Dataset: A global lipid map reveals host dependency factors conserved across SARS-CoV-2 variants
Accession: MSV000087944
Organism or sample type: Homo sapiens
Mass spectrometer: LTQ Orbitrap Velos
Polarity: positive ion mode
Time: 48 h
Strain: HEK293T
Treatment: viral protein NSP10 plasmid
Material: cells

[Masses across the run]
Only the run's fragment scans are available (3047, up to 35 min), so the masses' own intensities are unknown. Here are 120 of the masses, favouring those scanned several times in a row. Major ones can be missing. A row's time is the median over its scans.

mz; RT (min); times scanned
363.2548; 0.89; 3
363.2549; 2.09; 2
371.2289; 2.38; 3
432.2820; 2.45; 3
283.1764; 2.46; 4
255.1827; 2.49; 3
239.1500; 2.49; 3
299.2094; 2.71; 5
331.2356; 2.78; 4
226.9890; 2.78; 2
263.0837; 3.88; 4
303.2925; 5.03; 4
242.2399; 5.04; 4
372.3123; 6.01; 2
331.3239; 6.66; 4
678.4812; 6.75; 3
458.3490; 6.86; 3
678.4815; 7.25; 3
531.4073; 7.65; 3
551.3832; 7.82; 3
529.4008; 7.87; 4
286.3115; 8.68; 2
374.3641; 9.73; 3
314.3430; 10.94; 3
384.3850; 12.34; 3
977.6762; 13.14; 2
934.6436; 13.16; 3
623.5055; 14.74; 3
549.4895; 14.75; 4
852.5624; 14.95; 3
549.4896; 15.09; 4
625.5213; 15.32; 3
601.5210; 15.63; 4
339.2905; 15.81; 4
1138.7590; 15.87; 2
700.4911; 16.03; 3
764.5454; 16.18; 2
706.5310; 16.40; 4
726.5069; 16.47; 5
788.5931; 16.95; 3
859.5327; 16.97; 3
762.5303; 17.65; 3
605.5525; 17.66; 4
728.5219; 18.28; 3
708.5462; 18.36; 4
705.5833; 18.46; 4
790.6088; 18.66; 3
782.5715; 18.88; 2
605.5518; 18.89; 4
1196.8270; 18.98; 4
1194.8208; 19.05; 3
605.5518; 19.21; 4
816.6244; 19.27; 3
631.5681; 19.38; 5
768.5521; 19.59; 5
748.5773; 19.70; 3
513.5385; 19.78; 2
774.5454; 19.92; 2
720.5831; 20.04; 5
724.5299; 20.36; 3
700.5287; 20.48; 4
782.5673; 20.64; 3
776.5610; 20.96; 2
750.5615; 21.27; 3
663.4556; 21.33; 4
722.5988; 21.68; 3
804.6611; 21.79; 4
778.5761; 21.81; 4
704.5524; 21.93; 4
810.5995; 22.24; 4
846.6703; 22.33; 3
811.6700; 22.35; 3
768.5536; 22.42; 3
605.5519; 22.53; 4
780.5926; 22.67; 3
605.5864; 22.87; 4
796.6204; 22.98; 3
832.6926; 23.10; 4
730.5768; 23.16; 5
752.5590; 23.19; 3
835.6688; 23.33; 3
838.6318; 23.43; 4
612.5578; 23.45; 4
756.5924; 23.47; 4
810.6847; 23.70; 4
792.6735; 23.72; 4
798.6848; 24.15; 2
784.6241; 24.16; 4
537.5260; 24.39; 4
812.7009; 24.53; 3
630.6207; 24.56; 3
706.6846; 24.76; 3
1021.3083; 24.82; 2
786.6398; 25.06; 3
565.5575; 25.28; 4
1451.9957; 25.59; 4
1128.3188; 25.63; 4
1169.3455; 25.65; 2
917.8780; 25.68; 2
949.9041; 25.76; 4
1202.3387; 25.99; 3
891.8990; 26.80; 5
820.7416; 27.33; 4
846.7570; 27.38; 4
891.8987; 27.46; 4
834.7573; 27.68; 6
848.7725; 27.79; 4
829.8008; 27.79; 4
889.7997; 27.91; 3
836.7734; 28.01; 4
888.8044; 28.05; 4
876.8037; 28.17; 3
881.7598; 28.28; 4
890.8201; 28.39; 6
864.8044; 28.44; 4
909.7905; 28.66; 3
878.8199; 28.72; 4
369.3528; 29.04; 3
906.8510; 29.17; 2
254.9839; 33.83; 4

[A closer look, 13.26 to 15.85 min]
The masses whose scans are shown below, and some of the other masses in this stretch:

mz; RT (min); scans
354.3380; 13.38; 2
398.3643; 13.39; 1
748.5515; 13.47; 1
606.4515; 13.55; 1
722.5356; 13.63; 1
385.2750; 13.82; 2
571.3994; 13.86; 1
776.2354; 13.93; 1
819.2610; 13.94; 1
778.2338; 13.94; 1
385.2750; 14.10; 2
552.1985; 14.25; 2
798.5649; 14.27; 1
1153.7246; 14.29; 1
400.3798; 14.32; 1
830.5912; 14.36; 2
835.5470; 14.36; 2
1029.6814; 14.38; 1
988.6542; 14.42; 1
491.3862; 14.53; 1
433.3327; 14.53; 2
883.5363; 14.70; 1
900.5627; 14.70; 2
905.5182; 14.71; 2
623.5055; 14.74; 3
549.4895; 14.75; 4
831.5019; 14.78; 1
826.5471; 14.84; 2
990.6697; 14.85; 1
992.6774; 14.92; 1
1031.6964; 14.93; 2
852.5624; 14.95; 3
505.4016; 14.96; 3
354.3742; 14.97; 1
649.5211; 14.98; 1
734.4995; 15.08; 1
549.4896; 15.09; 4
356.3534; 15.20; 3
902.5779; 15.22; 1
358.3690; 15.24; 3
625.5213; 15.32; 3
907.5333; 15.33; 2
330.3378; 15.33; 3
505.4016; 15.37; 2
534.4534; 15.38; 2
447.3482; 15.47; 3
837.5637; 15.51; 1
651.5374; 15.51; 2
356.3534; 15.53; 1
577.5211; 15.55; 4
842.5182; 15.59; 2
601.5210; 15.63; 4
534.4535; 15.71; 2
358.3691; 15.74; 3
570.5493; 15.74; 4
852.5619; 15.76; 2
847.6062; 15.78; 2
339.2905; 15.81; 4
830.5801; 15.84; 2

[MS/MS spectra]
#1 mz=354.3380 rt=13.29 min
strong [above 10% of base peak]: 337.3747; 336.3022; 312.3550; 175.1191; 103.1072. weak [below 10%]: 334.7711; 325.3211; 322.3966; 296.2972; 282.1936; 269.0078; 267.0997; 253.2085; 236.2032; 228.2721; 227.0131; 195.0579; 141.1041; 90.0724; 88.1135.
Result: Ion formula C22H44NO2+; adduct and structure open. Confidence 0.93.

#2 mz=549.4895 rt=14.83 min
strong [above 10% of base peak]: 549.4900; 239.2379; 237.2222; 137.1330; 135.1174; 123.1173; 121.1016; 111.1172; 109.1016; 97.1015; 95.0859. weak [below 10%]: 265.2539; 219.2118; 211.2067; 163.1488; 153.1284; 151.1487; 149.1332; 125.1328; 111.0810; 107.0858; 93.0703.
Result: Ion formula C35H65O4+; adduct and structure open. Confidence 0.99. Likely class: Glycerolipids.
Fragment ions: 93.0703 = C7H9+ | 95.0859 = C7H11+ | 97.1015 = C7H13+ | 107.0858 = C8H11+ | 109.1016 = C8H13+ | 111.0810 = C7H11O+ | 111.1172 = C8H15+ | 121.1016 = C9H13+ | 123.1173 = C9H15+ | 125.1328 = C9H17+ | 135.1174 = C10H15+ | 137.1330 = C10H17+ | 149.1332 = C11H17+ | 151.1487 = C11H19+ | 153.1284 = C10H17O+ | 163.1488 = C12H19+ | 211.2067 = C14H27O+ | 219.2118 = C16H27+ | 237.2222 = C16H29O+ | 239.2379 = C16H31O+ | 265.2539 = C18H33O+ | 549.4900 = C35H65O4+ (precursor)

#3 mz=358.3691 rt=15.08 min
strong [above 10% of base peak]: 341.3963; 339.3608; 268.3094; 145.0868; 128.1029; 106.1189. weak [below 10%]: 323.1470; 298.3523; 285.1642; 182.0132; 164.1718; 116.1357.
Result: Tentative composition C22H48NO2+. Some main peaks are unassigned, so the spectrum may be mixed.

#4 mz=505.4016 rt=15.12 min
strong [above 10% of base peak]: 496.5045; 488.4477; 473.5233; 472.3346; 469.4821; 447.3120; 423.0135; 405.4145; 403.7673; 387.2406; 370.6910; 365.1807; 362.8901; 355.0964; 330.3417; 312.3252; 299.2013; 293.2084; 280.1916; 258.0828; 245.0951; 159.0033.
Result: Tentative composition C30H53N2O4+. A better scan would help confirm this. Some main peaks are unassigned, so the spectrum may be mixed.

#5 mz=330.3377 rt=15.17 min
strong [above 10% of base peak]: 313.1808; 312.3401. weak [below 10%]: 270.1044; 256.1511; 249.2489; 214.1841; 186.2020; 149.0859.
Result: Tentative composition C20H44NO2+. Some main peaks are unassigned, so the spectrum may be mixed.

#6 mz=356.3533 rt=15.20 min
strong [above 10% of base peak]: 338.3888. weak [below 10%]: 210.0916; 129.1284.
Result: Ion formula C22H46NO2+; adduct and structure open. Some main peaks are unassigned, so the spectrum may be mixed.

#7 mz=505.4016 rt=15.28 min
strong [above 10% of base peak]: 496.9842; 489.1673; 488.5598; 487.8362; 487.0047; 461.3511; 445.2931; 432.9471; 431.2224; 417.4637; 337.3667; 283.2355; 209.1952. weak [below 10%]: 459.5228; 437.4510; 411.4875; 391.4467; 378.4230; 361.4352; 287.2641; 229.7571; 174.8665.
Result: Tentative composition C30H53N2O4+. A better scan would help confirm this. Some main peaks are unassigned, so the spectrum may be mixed.

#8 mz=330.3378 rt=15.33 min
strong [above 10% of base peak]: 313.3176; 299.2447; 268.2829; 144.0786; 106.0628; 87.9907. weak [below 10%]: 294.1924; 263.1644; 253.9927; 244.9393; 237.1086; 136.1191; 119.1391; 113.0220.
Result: Tentative composition C20H44NO2+. Some main peaks are unassigned, so the spectrum may be mixed.

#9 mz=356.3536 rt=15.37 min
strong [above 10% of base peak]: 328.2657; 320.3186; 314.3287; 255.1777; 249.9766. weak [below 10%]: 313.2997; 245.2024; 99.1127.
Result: Ion formula C22H46NO2+; adduct and structure open. Some main peaks are unassigned, so the spectrum may be mixed.

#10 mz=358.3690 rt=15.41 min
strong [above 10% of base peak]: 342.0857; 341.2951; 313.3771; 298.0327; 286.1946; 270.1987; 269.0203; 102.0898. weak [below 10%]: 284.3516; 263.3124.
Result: Tentative composition C22H48NO2+.

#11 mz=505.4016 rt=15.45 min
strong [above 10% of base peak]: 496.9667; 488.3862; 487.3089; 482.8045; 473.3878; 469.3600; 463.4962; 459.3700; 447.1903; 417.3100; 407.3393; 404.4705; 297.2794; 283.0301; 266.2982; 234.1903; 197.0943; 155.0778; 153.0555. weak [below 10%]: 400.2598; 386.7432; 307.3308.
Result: Tentative composition C30H53N2O4+. A better scan would help confirm this. Some main peaks are unassigned, so the spectrum may be mixed.

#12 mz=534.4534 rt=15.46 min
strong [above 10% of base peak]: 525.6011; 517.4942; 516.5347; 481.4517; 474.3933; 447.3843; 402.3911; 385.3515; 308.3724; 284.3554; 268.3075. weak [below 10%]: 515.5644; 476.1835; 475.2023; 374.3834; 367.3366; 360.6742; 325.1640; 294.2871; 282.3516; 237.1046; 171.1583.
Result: Tentative composition C33H60NO4+. Some main peaks are unassigned, so the spectrum may be mixed.

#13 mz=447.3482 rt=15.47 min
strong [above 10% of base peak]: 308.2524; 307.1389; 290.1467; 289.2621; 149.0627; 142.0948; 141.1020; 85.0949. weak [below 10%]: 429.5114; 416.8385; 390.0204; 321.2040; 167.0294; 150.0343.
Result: Tentative composition C28H47O4+. A better scan would help confirm this. Some main peaks are unassigned, so the spectrum may be mixed.

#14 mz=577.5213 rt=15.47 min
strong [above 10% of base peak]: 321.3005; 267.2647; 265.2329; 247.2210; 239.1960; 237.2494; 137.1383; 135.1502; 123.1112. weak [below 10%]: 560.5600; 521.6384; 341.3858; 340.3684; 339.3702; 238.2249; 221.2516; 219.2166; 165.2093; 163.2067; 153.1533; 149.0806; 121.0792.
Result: Ion formula C37H69O4+; adduct and structure open. A better scan would help confirm this. Some main peaks are unassigned, so the spectrum may be mixed.

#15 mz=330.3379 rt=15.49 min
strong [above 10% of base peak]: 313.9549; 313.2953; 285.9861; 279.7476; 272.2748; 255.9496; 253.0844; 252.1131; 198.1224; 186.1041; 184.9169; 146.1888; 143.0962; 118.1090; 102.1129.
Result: Tentative composition C20H44NO2+. Some main peaks are unassigned, so the spectrum may be mixed.

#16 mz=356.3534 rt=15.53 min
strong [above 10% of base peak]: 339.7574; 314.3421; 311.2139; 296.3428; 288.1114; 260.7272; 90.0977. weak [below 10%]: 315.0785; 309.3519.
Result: Ion formula C22H46NO2+; adduct and structure open.

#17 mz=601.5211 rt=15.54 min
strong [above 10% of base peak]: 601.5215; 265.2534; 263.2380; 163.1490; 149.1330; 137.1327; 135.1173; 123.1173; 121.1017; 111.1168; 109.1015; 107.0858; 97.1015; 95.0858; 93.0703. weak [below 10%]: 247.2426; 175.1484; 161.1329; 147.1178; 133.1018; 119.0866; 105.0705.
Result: Ion C39H69O4+, likely [M+H-H2O]+ of C39H70O5; structure open. Confidence 0.83.
Fragment ions: 93.0703 = C7H9+ | 95.0858 = C7H11+ | 97.1015 = C7H13+ | 105.0705 = C8H9+ | 107.0858 = C8H11+ | 109.1015 = C8H13+ | 111.1168 = C8H15+ | 119.0866 = C9H11+ | 121.1017 = C9H13+ | 123.1173 = C9H15+ | 133.1018 = C10H13+ | 135.1173 = C10H15+ | 137.1327 = C10H17+ | 147.1178 = C11H15+ | 149.1330 = C11H17+ | 161.1329 = C12H17+ | 163.1490 = C12H19+ | 175.1484 = C13H19+ | 247.2426 = C18H31+ | 263.2380 = C18H31O+ | 265.2534 = C18H33O+ | 601.5215 = C39H69O4+ (precursor)

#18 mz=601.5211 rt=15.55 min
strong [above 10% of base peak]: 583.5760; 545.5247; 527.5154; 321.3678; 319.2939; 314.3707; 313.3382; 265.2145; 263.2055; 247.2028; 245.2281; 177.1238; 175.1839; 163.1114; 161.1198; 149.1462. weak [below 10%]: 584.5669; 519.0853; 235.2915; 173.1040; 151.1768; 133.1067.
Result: Tentative composition C39H69O4+. Some main peaks are unassigned, so the spectrum may be mixed.

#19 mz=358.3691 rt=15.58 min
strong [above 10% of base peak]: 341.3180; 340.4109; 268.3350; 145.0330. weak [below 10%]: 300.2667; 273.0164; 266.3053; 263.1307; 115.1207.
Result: Tentative composition C22H48NO2+.

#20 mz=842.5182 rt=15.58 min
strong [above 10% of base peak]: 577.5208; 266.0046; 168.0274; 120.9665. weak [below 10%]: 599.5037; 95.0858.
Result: Tentative composition C42H78NNaO12P+. Confidence 0.57.
Fragment ions: 168.0274 = C5H7NNaO4+ | 266.0046 = C5H10NNaO8P+

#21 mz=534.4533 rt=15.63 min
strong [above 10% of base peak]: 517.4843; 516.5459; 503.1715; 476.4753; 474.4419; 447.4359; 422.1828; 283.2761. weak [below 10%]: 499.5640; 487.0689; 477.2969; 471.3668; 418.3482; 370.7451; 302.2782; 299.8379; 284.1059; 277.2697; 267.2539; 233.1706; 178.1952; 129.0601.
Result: Tentative composition C33H60NO4+. A better scan would help confirm this. Some main peaks are unassigned, so the spectrum may be mixed.

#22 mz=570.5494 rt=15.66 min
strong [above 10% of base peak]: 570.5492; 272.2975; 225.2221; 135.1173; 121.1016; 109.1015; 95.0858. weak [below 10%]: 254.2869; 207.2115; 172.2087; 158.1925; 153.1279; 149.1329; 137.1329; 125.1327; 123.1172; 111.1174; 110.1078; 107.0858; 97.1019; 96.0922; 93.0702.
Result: Fragments with one fitting formula: 153.1279 C10H17O+, 149.1329 C11H17+, 137.1329 C10H17+, 135.1173 C10H15+, 125.1327 C9H17+, 123.1172 C9H15+, 121.1016 C9H13+, 111.1174 C8H15+, 109.1015 C8H13+, 107.0858 C8H11+, 97.1019 C7H13+, 95.0858 C7H11+, 93.0702 C7H9+.

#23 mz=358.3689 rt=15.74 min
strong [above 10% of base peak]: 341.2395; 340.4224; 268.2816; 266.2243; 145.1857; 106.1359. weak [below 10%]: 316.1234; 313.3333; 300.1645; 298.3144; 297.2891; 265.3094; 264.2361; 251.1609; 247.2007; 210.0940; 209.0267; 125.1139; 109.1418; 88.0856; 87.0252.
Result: Tentative composition C22H48NO2+.

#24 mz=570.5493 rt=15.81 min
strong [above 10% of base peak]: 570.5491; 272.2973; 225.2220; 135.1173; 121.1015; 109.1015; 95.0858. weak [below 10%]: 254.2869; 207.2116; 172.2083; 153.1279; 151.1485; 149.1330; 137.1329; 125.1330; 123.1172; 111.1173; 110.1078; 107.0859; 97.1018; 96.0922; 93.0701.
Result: Fragments with one fitting formula: 153.1279 C10H17O+, 151.1485 C11H19+, 149.1330 C11H17+, 137.1329 C10H17+, 135.1173 C10H15+, 125.1330 C9H17+, 123.1172 C9H15+, 121.1015 C9H13+, 111.1173 C8H15+, 109.1015 C8H13+, 107.0859 C8H11+, 97.1018 C7H13+, 95.0858 C7H11+, 93.0701 C7H9+.

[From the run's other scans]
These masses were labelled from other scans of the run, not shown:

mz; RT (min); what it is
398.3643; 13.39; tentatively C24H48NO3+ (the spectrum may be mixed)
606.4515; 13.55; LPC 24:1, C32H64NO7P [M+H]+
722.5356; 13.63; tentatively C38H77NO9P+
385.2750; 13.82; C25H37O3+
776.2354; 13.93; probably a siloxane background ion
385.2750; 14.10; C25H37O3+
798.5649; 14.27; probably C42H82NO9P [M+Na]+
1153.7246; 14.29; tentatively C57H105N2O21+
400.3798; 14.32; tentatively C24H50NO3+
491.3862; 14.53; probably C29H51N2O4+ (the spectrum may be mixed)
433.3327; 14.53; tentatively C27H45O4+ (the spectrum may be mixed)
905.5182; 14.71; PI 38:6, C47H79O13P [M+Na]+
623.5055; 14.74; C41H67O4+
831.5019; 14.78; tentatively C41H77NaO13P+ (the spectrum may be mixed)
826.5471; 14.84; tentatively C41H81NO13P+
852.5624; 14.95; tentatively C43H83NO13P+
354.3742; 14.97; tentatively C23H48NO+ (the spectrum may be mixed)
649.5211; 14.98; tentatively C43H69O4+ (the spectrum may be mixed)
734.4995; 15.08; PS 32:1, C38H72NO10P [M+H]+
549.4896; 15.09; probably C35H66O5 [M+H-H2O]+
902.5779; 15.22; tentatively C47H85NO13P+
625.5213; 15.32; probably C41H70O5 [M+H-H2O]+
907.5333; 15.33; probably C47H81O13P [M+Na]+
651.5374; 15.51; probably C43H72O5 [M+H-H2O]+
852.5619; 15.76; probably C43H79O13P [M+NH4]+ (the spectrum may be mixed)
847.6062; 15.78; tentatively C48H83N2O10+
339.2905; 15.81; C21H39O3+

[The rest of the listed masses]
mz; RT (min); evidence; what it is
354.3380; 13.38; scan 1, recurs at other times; C22H44NO2+ (perhaps background, or a peak's tail)
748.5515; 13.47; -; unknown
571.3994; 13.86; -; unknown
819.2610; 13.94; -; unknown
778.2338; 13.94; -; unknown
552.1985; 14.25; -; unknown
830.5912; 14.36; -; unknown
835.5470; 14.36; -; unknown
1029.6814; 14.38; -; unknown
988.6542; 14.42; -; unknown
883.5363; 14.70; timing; probably [M+H]+ of the molecule that gives 905.5182 (PI 38:6)
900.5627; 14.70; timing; probably [M+NH4]+ of the molecule that gives 905.5182 (PI 38:6)
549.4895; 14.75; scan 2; C35H65O4+
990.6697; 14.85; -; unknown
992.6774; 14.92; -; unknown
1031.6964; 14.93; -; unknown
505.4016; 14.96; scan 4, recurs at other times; tentatively C30H53N2O4+ (the spectrum may be mixed) (perhaps background, or a peak's tail)
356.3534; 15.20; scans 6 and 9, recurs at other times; probably C22H46NO2+ (the spectrum may be mixed) (perhaps background, or a peak's tail)
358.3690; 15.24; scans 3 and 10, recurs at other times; tentatively C22H48NO2+ (the spectrum may be mixed) (perhaps background, or a peak's tail)
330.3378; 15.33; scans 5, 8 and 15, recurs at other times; tentatively C20H44NO2+ (the spectrum may be mixed) (perhaps background, or a peak's tail)
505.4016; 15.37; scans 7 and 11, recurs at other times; tentatively C30H53N2O4+ (the spectrum may be mixed) (perhaps background, or a peak's tail)
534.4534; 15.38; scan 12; tentatively C33H60NO4+ (the spectrum may be mixed)
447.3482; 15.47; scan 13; tentatively C28H47O4+ (the spectrum may be mixed)
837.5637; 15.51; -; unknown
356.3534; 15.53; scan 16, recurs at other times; probably C22H46NO2+ (perhaps background, or a peak's tail)
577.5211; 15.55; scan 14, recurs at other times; probably C37H69O4+ (the spectrum may be mixed) (perhaps background, or a peak's tail)
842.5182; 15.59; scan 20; tentatively C42H78NNaO12P+
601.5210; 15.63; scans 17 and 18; probably C39H70O5 [M+H-H2O]+
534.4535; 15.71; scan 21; tentatively C33H60NO4+ (the spectrum may be mixed)
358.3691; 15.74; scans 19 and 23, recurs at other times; tentatively C22H48NO2+ (perhaps background, or a peak's tail)
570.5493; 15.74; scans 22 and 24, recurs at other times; unknown (perhaps background, or a peak's tail)
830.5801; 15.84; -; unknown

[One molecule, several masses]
- At 14.71 min, 3 masses probably come from one molecule, PI 38:6 (C47H79O13P): 905.5182 [M+Na]+, 883.5363 [M+H]+ and 900.5627 [M+NH4]+.